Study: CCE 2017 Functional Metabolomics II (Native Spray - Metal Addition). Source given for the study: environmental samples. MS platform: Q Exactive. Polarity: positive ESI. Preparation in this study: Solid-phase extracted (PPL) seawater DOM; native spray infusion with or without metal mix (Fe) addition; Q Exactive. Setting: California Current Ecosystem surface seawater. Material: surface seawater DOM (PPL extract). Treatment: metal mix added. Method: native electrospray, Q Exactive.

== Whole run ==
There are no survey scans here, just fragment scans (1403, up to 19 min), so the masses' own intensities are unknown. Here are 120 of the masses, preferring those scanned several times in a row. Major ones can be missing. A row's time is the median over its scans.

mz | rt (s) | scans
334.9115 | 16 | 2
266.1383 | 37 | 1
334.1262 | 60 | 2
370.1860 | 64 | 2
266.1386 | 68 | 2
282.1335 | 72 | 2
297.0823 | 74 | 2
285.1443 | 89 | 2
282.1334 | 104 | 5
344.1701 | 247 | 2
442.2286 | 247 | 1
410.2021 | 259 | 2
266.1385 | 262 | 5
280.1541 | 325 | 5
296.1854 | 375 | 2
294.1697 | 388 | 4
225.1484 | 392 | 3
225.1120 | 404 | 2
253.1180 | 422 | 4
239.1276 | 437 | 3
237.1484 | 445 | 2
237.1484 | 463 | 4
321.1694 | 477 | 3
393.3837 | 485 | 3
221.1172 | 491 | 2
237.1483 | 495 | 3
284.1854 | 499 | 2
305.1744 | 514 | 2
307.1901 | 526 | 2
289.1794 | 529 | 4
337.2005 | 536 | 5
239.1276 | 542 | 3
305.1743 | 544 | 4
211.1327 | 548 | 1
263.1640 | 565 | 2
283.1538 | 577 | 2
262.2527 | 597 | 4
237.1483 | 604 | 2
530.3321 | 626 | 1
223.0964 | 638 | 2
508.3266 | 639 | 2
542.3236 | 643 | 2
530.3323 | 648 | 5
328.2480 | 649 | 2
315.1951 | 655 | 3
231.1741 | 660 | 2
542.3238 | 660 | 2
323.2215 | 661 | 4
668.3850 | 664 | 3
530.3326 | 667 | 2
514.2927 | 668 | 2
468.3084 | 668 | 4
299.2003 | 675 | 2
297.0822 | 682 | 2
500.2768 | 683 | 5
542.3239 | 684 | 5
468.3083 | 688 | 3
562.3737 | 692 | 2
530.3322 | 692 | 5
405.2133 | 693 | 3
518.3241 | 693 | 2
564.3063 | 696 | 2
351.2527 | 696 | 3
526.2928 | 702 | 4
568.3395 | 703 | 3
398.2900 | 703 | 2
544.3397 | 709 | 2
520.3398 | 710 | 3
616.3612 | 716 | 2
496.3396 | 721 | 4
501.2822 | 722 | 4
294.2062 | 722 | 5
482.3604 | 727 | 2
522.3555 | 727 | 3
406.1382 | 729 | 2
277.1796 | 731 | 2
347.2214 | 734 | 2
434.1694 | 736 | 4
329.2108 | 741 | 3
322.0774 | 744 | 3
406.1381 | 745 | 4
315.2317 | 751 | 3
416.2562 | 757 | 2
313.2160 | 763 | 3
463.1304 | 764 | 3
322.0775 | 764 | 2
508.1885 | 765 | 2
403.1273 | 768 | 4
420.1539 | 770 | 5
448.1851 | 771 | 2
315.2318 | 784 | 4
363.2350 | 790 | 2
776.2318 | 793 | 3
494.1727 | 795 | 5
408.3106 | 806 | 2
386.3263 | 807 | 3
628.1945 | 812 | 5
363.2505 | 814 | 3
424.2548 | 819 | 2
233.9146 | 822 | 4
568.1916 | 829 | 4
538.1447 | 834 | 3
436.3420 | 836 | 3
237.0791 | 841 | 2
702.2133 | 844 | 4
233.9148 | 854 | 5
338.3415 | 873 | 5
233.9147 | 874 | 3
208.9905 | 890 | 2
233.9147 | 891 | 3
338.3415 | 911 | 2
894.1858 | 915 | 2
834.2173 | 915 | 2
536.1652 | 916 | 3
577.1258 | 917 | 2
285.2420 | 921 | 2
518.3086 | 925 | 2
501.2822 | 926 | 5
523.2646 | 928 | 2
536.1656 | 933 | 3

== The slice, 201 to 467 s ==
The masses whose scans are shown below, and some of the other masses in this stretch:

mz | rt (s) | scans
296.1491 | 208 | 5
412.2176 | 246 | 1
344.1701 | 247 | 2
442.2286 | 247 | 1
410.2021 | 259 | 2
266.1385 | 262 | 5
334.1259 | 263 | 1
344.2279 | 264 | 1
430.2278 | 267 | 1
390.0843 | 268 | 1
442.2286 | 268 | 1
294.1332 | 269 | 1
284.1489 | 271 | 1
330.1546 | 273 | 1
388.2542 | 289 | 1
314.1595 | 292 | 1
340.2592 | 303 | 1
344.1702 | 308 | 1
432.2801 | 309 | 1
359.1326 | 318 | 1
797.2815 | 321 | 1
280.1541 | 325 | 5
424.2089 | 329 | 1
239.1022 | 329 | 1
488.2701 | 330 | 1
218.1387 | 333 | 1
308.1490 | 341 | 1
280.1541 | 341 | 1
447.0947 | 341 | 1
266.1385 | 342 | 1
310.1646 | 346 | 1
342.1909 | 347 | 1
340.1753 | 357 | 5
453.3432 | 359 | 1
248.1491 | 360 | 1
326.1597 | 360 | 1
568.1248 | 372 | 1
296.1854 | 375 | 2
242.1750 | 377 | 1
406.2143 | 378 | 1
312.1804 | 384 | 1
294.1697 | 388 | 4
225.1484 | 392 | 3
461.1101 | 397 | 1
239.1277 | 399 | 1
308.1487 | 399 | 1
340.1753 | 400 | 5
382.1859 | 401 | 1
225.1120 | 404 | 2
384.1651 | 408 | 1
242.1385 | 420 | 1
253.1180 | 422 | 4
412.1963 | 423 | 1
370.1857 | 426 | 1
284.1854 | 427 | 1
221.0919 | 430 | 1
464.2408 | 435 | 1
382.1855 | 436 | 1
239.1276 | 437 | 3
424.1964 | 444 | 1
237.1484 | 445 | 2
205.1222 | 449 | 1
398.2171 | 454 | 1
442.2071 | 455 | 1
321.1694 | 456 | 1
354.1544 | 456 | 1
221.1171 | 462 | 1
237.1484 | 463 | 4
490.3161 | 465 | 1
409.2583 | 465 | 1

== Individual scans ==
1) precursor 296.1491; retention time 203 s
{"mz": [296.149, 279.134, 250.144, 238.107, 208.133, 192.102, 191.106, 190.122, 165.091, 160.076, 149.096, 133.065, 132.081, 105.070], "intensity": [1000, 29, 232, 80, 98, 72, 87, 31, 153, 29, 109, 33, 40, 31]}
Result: C15H22NO5+; most likely C15H21NO5 as [M+H]+. No structure assigned.
Peak assignments: 105.070 = C8H9+; 132.081 = C9H10N+; 133.065 = C9H9O+; 149.096 = C10H13O+; 160.076 = C10H10NO+; 165.091 = C10H13O2+; 190.122 = C12H16NO+; 191.106 = C12H15O2+; 192.102 = C11H14NO2+; 208.133 = C12H18NO2+ (loss of C3H4O3); 250.144 = C14H20NO3+ (loss of CH2O2); 296.149 = C15H22NO5+ precursor

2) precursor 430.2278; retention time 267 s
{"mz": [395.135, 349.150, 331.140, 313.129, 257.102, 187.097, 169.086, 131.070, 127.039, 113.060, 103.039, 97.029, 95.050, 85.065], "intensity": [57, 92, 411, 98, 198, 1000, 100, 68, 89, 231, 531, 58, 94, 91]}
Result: Formula candidates: C17H36NO11+, score 0.81. The first would be C17H32O11 as [M+NH4]+. Under C17H36NO11+: fragment formulas: 349.150 C15H25O9+, 331.140 C15H23O8+, 313.129 C15H21O7+, 187.097 C9H15O4+, 169.086 C9H13O3+, 131.070 C6H11O3+, 127.039 C6H7O3+, 113.060 C6H9O2+, 103.039 C4H7O3+, 97.029 C5H5O2+, 95.050 C6H7O+, 85.065 C5H9O+.

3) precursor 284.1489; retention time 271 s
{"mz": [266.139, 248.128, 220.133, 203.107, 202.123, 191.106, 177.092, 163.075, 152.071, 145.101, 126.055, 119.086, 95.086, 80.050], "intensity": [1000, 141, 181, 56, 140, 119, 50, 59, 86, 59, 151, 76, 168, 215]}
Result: C14H22NO5+; most likely C14H21NO5 as [M+H]+. No structure assigned.
Peak assignments: 80.050 = C5H6N+; 95.086 = C7H11+; 119.086 = C9H11+; 126.055 = C6H8NO2+; 152.071 = C8H10NO2+; 163.075 = C10H11O2+; 177.092 = C11H13O2+; 191.106 = C12H15O2+ (loss of C2H7NO3); 202.123 = C13H16NO+; 203.107 = C13H15O2+; 220.133 = C13H18NO2+ (loss of CH2O2 + H2O); 248.128 = C14H18NO3+ (loss of 2 H2O)

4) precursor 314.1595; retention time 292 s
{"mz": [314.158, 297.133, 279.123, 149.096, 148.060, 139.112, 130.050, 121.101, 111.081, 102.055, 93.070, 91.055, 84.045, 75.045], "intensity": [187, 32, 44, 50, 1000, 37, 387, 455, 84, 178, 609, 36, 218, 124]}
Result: [M+H]+ of C15H23NO6; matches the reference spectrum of CC(=CCNC(CCC(=O)O)C(=O)O)CCC=C(C)C(=O)O.
Peak assignments: 75.045 = C3H7O2+; 84.045 = C4H6NO+; 91.055 = C7H7+; 93.070 = C7H9+; 102.055 = C4H8NO2+; 111.081 = C7H11O+; 130.050 = C5H8NO3+; 139.112 = C9H15O+; 148.060 = C5H10NO4+ (*NC(CCC(=O)O)C(=O)O); 149.096 = C10H13O+; 314.158 = C15H24NO6+ precursor

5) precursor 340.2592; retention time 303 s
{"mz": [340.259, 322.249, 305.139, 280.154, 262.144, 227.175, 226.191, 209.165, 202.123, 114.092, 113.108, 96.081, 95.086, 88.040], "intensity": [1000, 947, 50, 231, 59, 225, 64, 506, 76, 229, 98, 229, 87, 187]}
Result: C18H34N3O3+; most likely C18H33N3O3 as [M+H]+. No structure assigned.
Ranked candidates for C18H33N3O3 [M+H]+: 0.22 O=C1CCCCCNC(=O)CCCCCNC(=O)CCCCCN1; 0.78 something else
Peak assignments: 88.040 = C3H6NO2+; 95.086 = C7H11+; 96.081 = C6H10N+; 113.108 = C6H13N2+; 114.092 = C6H12NO+; 209.165 = C12H21N2O+; 226.191 = C12H24N3O+; 227.175 = C12H23N2O2+; 322.249 = C18H32N3O2+ (loss of H2O); 340.259 = C18H34N3O3+ precursor

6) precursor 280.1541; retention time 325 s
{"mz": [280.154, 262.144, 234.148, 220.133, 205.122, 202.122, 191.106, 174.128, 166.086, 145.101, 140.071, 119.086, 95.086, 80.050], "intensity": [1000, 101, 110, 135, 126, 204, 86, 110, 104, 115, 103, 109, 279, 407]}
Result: Ion formula C15H22NO4+; adduct and structure open.
Peak assignments: 80.050 = C5H6N+; 95.086 = C7H11+; 119.086 = C9H11+; 140.071 = C7H10NO2+; 166.086 = C9H12NO2+; 174.128 = C12H16N+; 202.122 = C13H16NO+ (loss of C2H6O3); 205.122 = C13H17O2+ (loss of C2H5NO2); 220.133 = C13H18NO2+ (loss of C2H4O2); 262.144 = C15H20NO3+ (loss of H2O); 280.154 = C15H22NO4+ precursor

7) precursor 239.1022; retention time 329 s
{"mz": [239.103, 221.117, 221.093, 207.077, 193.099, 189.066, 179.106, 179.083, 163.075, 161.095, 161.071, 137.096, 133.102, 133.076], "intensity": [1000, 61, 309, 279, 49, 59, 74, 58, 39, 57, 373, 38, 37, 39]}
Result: Ion formula C11H15N2O4+; adduct and structure open.
Peak assignments: 133.076 = C8H9N2+; 137.096 = C9H13O+; 161.071 = C9H9N2O+ (loss of C2H6O3); 179.083 = C9H11N2O2+ (loss of C2H4O2); 189.066 = C10H9N2O2+; 193.099 = C10H13N2O2+ (loss of CH2O2); 207.077 = C10H11N2O3+ (loss of CH4O); 221.093 = C11H13N2O3+ (loss of H2O); 239.103 = C11H15N2O4+ precursor

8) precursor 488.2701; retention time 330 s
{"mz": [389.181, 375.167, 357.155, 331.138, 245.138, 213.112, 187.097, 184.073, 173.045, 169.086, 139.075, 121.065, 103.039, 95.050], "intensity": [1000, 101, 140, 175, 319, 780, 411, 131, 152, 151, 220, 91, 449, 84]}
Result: Formula candidates: C20H42NO12+, score 0.73. The first would be C20H38O12 as [M+NH4]+. Under C20H42NO12+: assigned product ions: 389.181 C18H29O9+, 375.167 C17H27O9+, 357.155 C17H25O8+, 245.138 C12H21O5+, 213.112 C11H17O4+, 187.097 C9H15O4+, 173.045 C7H9O5+, 169.086 C9H13O3+, 139.075 C8H11O2+, 121.065 C8H9O+, 103.039 C4H7O3+, 95.050 C6H7O+.

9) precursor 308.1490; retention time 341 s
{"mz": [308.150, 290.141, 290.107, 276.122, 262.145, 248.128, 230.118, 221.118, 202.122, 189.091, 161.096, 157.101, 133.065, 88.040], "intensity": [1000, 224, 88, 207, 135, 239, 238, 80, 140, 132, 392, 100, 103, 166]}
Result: Ion formula C16H22NO5+; adduct and structure open.
Peak assignments: 88.040 = C3H6NO2+; 133.065 = C9H9O+; 157.101 = C12H13+; 161.096 = C11H13O+; 189.091 = C12H13O2+; 202.122 = C13H16NO+; 221.118 = C13H17O3+ (loss of C3H5NO2); 230.118 = C14H16NO2+ (loss of C2H6O3); 262.145 = C15H20NO3+ (loss of CH2O2); 290.141 = C16H20NO4+ (loss of H2O); 308.150 = C16H22NO5+ precursor

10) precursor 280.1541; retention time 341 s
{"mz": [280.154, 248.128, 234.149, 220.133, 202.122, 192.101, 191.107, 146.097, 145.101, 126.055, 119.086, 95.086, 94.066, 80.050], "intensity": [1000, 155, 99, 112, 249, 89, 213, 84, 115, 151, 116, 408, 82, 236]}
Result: Ion formula C15H22NO4+; adduct and structure open. May be an in-source fragment.
Peak assignments: 80.050 = C5H6N+; 94.066 = C6H8N+; 95.086 = C7H11+; 119.086 = C9H11+; 126.055 = C6H8NO2+; 146.097 = C10H12N+; 191.107 = C12H15O2+ (loss of C3H7NO2); 202.122 = C13H16NO+ (loss of C2H6O3); 220.133 = C13H18NO2+ (loss of C2H4O2); 234.149 = C14H20NO2+ (loss of CH2O2); 248.128 = C14H18NO3+ (loss of CH4O); 280.154 = C15H22NO4+ precursor

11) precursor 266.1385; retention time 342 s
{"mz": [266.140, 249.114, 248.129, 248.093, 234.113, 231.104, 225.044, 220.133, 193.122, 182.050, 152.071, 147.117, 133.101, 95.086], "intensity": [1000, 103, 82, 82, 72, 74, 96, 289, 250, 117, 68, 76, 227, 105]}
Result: Ion formula C14H20NO4+; adduct and structure open.
Peak assignments: 95.086 = C7H11+; 147.117 = C11H15+; 152.071 = C8H10NO2+; 193.122 = C12H17O2+ (loss of C2H3NO2); 234.113 = C13H16NO3+ (loss of CH4O); 248.129 = C14H18NO3+ (loss of H2O); 249.114 = C14H17O4+ (loss of NH3); 266.140 = C14H20NO4+ precursor

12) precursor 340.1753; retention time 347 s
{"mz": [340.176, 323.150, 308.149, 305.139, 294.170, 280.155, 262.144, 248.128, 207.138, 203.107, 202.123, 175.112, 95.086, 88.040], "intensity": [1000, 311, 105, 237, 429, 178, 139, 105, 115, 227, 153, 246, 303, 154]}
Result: Ion formula C17H26NO6+; adduct and structure open.
Peak assignments: 88.040 = C3H6NO2+; 95.086 = C7H11+; 175.112 = C12H15O+; 202.123 = C13H16NO+; 203.107 = C13H15O2+; 207.138 = C13H19O2+; 248.128 = C14H18NO3+ (loss of C3H8O3); 262.144 = C15H20NO3+ (loss of C2H6O3); 280.155 = C15H22NO4+ (loss of C2H4O2); 294.170 = C16H24NO4+ (loss of CH2O2); 305.139 = C17H21O5+ (loss of H2O + NH3); 308.149 = C16H22NO5+ (loss of CH4O); 323.150 = C17H23O6+ (loss of NH3); 340.176 = C17H26NO6+ precursor

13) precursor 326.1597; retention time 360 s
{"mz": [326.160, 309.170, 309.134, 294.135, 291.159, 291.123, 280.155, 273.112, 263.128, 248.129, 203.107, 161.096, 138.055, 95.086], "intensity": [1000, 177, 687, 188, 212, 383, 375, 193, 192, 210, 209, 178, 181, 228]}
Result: Ion formula C16H24NO6+; adduct and structure open.
Peak assignments: 95.086 = C7H11+; 138.055 = C7H8NO2+; 161.096 = C11H13O+; 203.107 = C13H15O2+; 248.129 = C14H18NO3+ (loss of C2H6O3); 263.128 = C15H19O4+ (loss of CH5NO2); 273.112 = C16H17O4+ (loss of 2 H2O + NH3); 280.155 = C15H22NO4+ (loss of CH2O2); 291.123 = C16H19O5+ (loss of H2O + NH3); 294.135 = C15H20NO5+ (loss of CH4O); 309.134 = C16H21O6+ (loss of NH3); 326.160 = C16H24NO6+ precursor

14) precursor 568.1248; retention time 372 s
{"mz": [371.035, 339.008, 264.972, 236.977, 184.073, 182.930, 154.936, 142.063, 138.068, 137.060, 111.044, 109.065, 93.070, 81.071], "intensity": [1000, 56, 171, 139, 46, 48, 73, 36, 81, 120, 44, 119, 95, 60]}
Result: Low-mass fragments fit 109.065 C7H9O+, 93.070 C7H9+, 81.071 C6H9+.

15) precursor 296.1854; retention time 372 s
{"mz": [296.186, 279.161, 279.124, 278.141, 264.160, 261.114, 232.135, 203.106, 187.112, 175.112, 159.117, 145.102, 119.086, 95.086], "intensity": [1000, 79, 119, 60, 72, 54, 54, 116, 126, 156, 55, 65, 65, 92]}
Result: Ion formula probably C16H26NO4+. This spectrum alone may not be enough to confirm it.
Peak assignments: 95.086 = C7H11+; 119.086 = C9H11+; 159.117 = C12H15+; 175.112 = C12H15O+; 187.112 = C13H15O+; 203.106 = C13H15O2+; 264.160 = C15H22NO3+ (loss of CH4O); 279.161 = C16H23O4+ (loss of NH3); 296.186 = C16H26NO4+ precursor

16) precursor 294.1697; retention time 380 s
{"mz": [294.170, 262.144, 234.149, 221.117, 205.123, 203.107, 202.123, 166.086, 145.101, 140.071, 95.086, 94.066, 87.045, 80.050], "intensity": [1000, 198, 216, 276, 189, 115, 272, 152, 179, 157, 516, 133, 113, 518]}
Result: Ion formula C16H24NO4+; adduct and structure open.
Peak assignments: 80.050 = C5H6N+; 87.045 = C4H7O2+; 94.066 = C6H8N+; 95.086 = C7H11+; 140.071 = C7H10NO2+; 166.086 = C9H12NO2+; 202.123 = C13H16NO+ (loss of C3H8O3); 203.107 = C13H15O2+ (loss of C3H9NO2); 205.123 = C13H17O2+ (loss of C3H7NO2); 221.117 = C13H17O3+ (loss of C3H7NO); 262.144 = C15H20NO3+ (loss of CH4O); 294.170 = C16H24NO4+ precursor

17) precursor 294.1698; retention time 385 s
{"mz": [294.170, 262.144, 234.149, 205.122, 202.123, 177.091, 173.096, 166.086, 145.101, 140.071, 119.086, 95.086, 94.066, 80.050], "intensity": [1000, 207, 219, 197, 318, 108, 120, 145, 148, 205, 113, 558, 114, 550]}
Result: Ion formula C16H24NO4+; adduct and structure open.
Peak assignments: 80.050 = C5H6N+; 94.066 = C6H8N+; 95.086 = C7H11+; 119.086 = C9H11+; 140.071 = C7H10NO2+; 166.086 = C9H12NO2+; 173.096 = C12H13O+; 177.091 = C11H13O2+; 202.123 = C13H16NO+ (loss of C3H8O3); 205.122 = C13H17O2+ (loss of C3H7NO2); 234.149 = C14H20NO2+ (loss of C2H4O2); 262.144 = C15H20NO3+ (loss of CH4O); 294.170 = C16H24NO4+ precursor

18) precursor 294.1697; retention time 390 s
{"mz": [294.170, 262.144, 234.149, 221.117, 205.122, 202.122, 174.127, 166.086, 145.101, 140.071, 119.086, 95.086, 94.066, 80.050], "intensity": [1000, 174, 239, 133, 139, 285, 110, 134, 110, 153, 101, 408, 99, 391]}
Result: Ion formula C16H24NO4+; adduct and structure open.
Peak assignments: 80.050 = C5H6N+; 94.066 = C6H8N+; 95.086 = C7H11+; 119.086 = C9H11+; 140.071 = C7H10NO2+; 166.086 = C9H12NO2+; 174.127 = C12H16N+; 202.122 = C13H16NO+ (loss of C3H8O3); 205.122 = C13H17O2+ (loss of C3H7NO2); 221.117 = C13H17O3+ (loss of C3H7NO); 234.149 = C14H20NO2+ (loss of C2H4O2); 262.144 = C15H20NO3+ (loss of CH4O); 294.170 = C16H24NO4+ precursor

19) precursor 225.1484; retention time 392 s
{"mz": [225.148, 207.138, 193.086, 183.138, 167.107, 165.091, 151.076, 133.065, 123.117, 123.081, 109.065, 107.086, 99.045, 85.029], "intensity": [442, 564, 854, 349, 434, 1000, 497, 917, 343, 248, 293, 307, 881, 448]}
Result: Ion formula C13H21O3+; adduct and structure open.
Peak assignments: 85.029 = C4H5O2+; 99.045 = C5H7O2+; 107.086 = C8H11+; 109.065 = C7H9O+; 123.081 = C8H11O+; 123.117 = C9H15+; 151.076 = C9H11O2+ (loss of C4H10O); 165.091 = C10H13O2+ (loss of C3H8O); 167.107 = C10H15O2+ (loss of C3H6O); 183.138 = C11H19O2+ (loss of C2H2O); 207.138 = C13H19O2+ (loss of H2O); 225.148 = C13H21O3+ precursor

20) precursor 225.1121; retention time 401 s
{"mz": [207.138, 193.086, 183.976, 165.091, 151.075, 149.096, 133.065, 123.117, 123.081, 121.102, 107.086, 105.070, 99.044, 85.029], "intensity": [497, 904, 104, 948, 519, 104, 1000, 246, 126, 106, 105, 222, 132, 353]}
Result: Ion formula C12H17O4+; adduct and structure open.
Peak assignments: 85.029 = C4H5O2+; 99.044 = C5H7O2+; 105.070 = C8H9+; 107.086 = C8H11+; 123.081 = C8H11O+; 123.117 = C9H15+; 133.065 = C9H9O+ (loss of C3H8O3); 149.096 = C10H13O+ (loss of C2H4O3); 151.075 = C9H11O2+ (loss of C3H6O2); 165.091 = C10H13O2+ (loss of C2H4O2); 193.086 = C11H13O3+ (loss of CH4O)

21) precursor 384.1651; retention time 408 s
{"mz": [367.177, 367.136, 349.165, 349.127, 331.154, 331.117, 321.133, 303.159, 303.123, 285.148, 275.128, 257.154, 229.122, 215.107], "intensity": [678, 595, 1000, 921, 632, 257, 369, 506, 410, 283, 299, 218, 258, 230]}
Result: C18H26NO8+; most likely C18H22O8 as [M+NH4]+. No structure assigned.

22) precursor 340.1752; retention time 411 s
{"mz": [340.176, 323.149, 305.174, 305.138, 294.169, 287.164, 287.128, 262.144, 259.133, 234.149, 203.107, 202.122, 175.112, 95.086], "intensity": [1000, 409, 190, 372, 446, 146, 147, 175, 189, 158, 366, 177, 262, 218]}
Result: Ion formula C17H26NO6+; adduct and structure open.
Peak assignments: 95.086 = C7H11+; 175.112 = C12H15O+; 202.122 = C13H16NO+; 203.107 = C13H15O2+; 234.149 = C14H20NO2+; 259.133 = C16H19O3+; 262.144 = C15H20NO3+ (loss of C2H6O3); 287.128 = C17H19O4+ (loss of 2 H2O + NH3); 305.138 = C17H21O5+ (loss of H2O + NH3); 323.149 = C17H23O6+ (loss of NH3); 340.176 = C17H26NO6+ precursor

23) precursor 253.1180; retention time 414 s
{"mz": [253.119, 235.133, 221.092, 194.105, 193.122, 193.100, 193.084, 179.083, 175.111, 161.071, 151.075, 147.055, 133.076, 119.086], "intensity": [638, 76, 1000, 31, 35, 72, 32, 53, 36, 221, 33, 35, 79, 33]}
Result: C12H17N2O4+; most likely C12H16N2O4 as [M+H]+. No structure assigned.
Peak assignments: 133.076 = C8H9N2+; 161.071 = C9H9N2O+ (loss of C3H8O3); 179.083 = C9H11N2O2+ (loss of C3H6O2); 221.092 = C11H13N2O3+ (loss of CH4O); 253.119 = C12H17N2O4+ precursor

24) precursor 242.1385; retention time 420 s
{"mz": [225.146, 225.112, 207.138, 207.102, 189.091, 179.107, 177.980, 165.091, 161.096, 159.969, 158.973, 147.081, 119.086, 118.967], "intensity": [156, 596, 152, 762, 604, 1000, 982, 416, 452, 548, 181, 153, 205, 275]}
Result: C12H20NO4+; most likely C12H16O4 as [M+NH4]+. No structure assigned.
Peak assignments: 119.086 = C9H11+; 147.081 = C10H11O+; 161.096 = C11H13O+; 165.091 = C10H13O2+ (loss of C2H7NO2); 179.107 = C11H15O2+ (loss of CH5NO2); 189.091 = C12H13O2+ (loss of 2 H2O + NH3); 207.102 = C12H15O3+ (loss of H2O + NH3); 225.112 = C12H17O4+ (loss of NH3)

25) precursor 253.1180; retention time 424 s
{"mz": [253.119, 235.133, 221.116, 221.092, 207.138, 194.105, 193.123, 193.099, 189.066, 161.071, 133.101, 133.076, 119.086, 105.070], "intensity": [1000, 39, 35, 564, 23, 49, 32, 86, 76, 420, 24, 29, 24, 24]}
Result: C12H17N2O4+; most likely C12H16N2O4 as [M+H]+. No structure assigned.
Ranked candidates for C12H16N2O4 [M+H]+: 0.11 methyl 3-[5-(3-methoxy-3-oxopropyl)pyrazin-2-yl]propanoate, COC(=O)CCc1cnc(CCC(=O)OC)cn1; 0.89 something else
Peak assignments: 105.070 = C8H9+; 119.086 = C9H11+; 133.076 = C8H9N2+; 161.071 = C9H9N2O+ (loss of C3H8O3); 189.066 = C10H9N2O2+; 221.092 = C11H13N2O3+ (loss of CH4O); 253.119 = C12H17N2O4+ precursor

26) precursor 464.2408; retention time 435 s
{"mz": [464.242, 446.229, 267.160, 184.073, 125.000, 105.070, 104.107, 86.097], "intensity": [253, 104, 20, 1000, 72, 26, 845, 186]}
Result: Low-mass fragments fit 104.107 C5H14NO+, 86.097 C5H12N+. Commonly read as 104.107 (choline), though other structures fit.

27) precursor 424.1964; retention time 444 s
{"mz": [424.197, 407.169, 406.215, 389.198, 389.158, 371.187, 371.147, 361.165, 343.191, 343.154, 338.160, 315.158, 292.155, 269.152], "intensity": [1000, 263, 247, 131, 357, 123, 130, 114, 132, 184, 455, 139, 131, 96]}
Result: Ion formula probably C21H30NO8+.

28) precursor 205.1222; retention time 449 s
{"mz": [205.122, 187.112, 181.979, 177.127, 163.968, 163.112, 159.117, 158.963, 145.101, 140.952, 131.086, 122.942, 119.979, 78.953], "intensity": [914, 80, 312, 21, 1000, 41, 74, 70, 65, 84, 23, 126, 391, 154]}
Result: Ion formula probably C13H17O2+. Some main peaks are unassigned, so the spectrum may be mixed.

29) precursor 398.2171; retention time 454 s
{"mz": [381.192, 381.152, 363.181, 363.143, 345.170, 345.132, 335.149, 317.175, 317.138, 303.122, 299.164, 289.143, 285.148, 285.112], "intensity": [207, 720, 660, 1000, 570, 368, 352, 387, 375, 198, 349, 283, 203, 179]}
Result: Mass differences fit NH3 to 381.192, H2O + NH3 to 363.181.

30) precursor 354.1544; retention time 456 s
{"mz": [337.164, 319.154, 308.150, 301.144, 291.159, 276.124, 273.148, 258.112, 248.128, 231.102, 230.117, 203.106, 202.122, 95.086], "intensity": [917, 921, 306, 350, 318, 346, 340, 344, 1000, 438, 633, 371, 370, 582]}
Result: Ion formula probably C17H24NO7+.

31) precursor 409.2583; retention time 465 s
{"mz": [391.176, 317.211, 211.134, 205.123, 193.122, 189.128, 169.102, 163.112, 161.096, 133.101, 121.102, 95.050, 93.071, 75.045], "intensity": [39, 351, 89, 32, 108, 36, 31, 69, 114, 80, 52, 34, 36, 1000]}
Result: Ion formula probably C23H37O6+.
Peak assignments: 75.045 = C3H7O2+; 161.096 = C11H13O+; 163.112 = C11H15O+; 193.122 = C12H17O2+; 211.134 = C12H19O3+

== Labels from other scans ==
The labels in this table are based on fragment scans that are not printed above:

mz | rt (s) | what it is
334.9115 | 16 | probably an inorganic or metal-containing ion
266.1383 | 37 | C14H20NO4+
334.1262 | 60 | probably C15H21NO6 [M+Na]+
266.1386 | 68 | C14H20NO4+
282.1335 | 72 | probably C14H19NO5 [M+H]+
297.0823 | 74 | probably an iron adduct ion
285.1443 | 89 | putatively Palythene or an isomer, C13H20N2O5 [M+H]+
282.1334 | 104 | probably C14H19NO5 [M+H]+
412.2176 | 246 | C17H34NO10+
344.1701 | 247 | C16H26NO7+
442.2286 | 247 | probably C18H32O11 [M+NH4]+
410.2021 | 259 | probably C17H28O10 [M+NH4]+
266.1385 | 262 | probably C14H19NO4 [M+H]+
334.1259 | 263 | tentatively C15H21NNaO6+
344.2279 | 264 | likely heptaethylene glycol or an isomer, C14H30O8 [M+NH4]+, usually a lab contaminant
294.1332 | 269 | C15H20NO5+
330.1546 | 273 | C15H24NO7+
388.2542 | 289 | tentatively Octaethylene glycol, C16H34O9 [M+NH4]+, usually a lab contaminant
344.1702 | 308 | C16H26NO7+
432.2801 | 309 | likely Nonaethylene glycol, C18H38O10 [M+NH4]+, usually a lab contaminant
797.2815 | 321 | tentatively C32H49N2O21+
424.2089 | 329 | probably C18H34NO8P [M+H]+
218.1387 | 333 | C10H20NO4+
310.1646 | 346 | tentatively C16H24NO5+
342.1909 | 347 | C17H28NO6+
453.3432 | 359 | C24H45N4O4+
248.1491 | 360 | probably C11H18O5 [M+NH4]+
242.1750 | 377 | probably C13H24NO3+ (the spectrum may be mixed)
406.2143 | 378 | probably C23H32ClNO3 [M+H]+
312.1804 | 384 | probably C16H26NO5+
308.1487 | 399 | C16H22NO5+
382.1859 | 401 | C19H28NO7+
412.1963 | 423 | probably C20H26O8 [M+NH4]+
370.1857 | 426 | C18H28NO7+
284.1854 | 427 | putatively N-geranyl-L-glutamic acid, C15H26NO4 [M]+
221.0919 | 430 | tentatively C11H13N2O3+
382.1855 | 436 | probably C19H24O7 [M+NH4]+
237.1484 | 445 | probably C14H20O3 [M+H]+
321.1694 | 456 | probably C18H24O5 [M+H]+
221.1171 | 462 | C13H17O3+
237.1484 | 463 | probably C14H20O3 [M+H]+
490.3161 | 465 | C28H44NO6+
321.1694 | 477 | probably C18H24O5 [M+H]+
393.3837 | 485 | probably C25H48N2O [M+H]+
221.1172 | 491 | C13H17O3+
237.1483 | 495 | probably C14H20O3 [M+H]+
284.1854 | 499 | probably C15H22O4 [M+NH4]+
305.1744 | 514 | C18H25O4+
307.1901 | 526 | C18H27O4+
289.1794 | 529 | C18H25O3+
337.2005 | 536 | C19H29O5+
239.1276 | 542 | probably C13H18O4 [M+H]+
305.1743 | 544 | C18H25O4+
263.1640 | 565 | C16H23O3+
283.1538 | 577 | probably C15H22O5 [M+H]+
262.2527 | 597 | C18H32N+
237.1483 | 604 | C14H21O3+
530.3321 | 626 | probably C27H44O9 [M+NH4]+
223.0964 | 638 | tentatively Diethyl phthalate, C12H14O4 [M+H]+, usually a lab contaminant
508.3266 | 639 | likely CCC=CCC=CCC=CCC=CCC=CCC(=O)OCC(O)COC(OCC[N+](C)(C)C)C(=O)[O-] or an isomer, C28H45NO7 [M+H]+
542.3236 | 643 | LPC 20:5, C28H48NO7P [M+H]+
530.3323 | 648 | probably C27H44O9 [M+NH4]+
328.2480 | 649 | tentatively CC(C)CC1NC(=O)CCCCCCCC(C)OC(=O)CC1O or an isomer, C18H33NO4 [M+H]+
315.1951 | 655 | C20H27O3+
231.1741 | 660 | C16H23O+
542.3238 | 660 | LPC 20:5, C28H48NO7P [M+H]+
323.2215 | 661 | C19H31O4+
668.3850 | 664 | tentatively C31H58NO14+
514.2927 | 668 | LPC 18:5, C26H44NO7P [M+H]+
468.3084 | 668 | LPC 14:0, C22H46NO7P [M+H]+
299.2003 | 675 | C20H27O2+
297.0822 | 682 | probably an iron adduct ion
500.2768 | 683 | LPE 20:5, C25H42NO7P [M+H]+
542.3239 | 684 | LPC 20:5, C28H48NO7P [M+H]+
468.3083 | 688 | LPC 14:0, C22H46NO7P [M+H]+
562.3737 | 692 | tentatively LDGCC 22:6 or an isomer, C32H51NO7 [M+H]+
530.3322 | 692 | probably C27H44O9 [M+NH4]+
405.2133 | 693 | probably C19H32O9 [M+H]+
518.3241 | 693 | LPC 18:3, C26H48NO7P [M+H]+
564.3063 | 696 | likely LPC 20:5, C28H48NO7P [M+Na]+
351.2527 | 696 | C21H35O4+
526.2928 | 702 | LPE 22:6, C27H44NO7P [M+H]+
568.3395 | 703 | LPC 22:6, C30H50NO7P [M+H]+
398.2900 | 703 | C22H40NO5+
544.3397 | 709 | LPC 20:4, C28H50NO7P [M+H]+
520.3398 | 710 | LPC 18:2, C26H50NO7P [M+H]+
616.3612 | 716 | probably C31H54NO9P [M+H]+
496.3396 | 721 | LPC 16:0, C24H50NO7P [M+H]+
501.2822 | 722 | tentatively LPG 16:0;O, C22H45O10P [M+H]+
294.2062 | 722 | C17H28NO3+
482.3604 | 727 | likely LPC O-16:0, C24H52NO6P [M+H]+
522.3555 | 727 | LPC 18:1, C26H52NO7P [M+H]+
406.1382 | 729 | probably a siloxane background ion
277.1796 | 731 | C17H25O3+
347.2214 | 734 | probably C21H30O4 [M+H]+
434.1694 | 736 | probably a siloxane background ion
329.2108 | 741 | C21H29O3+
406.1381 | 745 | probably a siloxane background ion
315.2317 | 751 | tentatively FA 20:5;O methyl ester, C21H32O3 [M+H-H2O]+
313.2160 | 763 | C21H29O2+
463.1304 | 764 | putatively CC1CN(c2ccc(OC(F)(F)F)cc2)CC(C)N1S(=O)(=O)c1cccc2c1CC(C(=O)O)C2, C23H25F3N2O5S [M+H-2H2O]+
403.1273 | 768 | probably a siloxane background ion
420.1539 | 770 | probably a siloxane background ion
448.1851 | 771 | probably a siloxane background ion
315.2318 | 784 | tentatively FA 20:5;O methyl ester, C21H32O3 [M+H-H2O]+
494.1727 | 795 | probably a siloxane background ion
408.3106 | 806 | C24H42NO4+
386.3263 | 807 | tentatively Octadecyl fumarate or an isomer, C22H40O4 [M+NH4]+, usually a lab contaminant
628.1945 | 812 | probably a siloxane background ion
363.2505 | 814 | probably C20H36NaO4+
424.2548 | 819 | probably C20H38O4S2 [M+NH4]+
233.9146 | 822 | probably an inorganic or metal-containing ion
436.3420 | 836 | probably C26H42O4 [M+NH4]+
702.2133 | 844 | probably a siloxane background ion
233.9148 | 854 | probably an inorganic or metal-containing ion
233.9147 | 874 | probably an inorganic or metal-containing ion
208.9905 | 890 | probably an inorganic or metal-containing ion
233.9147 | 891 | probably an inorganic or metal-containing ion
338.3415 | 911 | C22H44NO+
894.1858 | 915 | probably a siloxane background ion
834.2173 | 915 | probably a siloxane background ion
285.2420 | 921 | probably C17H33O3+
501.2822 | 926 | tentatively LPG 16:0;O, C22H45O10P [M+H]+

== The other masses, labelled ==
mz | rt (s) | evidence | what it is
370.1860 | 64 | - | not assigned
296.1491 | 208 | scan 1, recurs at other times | probably C15H21NO5 [M+H]+ (perhaps background, or a peak's tail)
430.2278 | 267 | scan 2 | not assigned
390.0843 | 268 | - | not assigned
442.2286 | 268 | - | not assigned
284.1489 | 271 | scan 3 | probably C14H21NO5 [M+H]+
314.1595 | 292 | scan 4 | putatively CC(=CCNC(CCC(=O)O)C(=O)O)CCC=C(C)C(=O)O, C15H23NO6 [M+H]+
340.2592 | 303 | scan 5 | probably C18H33N3O3 [M+H]+
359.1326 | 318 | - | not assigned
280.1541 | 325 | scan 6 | C15H22NO4+
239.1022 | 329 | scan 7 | C11H15N2O4+
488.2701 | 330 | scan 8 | not assigned
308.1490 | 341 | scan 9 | C16H22NO5+
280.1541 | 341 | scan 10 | C15H22NO4+
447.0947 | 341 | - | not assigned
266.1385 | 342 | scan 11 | C14H20NO4+
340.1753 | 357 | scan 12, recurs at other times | C17H26NO6+ (perhaps background, or a peak's tail)
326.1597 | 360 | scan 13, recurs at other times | C16H24NO6+ (perhaps background, or a peak's tail)
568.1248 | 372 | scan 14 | not assigned
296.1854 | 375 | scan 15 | tentatively C16H26NO4+
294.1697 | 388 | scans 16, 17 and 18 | C16H24NO4+
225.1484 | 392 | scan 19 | C13H21O3+
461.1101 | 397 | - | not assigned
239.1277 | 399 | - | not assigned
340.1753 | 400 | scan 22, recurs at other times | C17H26NO6+ (perhaps background, or a peak's tail)
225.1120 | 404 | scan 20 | C12H17O4+
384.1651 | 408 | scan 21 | probably C18H22O8 [M+NH4]+
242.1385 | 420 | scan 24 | probably C12H16O4 [M+NH4]+
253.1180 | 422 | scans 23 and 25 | probably C12H16N2O4 [M+H]+
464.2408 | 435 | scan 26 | not assigned
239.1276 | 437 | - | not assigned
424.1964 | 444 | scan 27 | tentatively C21H30NO8+
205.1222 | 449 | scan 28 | tentatively C13H17O2+ (the spectrum may be mixed)
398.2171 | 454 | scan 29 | not assigned
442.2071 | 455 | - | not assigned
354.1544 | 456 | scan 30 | tentatively C17H24NO7+
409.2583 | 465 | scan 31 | tentatively C23H37O6+
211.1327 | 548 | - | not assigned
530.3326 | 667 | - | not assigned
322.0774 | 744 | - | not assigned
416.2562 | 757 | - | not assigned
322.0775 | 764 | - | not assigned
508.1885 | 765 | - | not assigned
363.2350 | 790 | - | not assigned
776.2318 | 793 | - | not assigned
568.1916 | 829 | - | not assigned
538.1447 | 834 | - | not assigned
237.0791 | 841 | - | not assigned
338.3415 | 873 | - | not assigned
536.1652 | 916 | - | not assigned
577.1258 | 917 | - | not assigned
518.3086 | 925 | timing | probably [M+NH4]+ of the molecule that gives 501.2822 (tentatively LPG 16:0;O)
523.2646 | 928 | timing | probably [M+Na]+ of the molecule that gives 501.2822 (tentatively LPG 16:0;O)
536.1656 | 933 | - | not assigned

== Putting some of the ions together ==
- At 926 s, 3 masses probably come from one molecule, tentatively LPG 16:0;O (C22H45O10P): 501.2822 [M+H]+, 523.2646 [M+Na]+ and 518.3086 [M+NH4]+.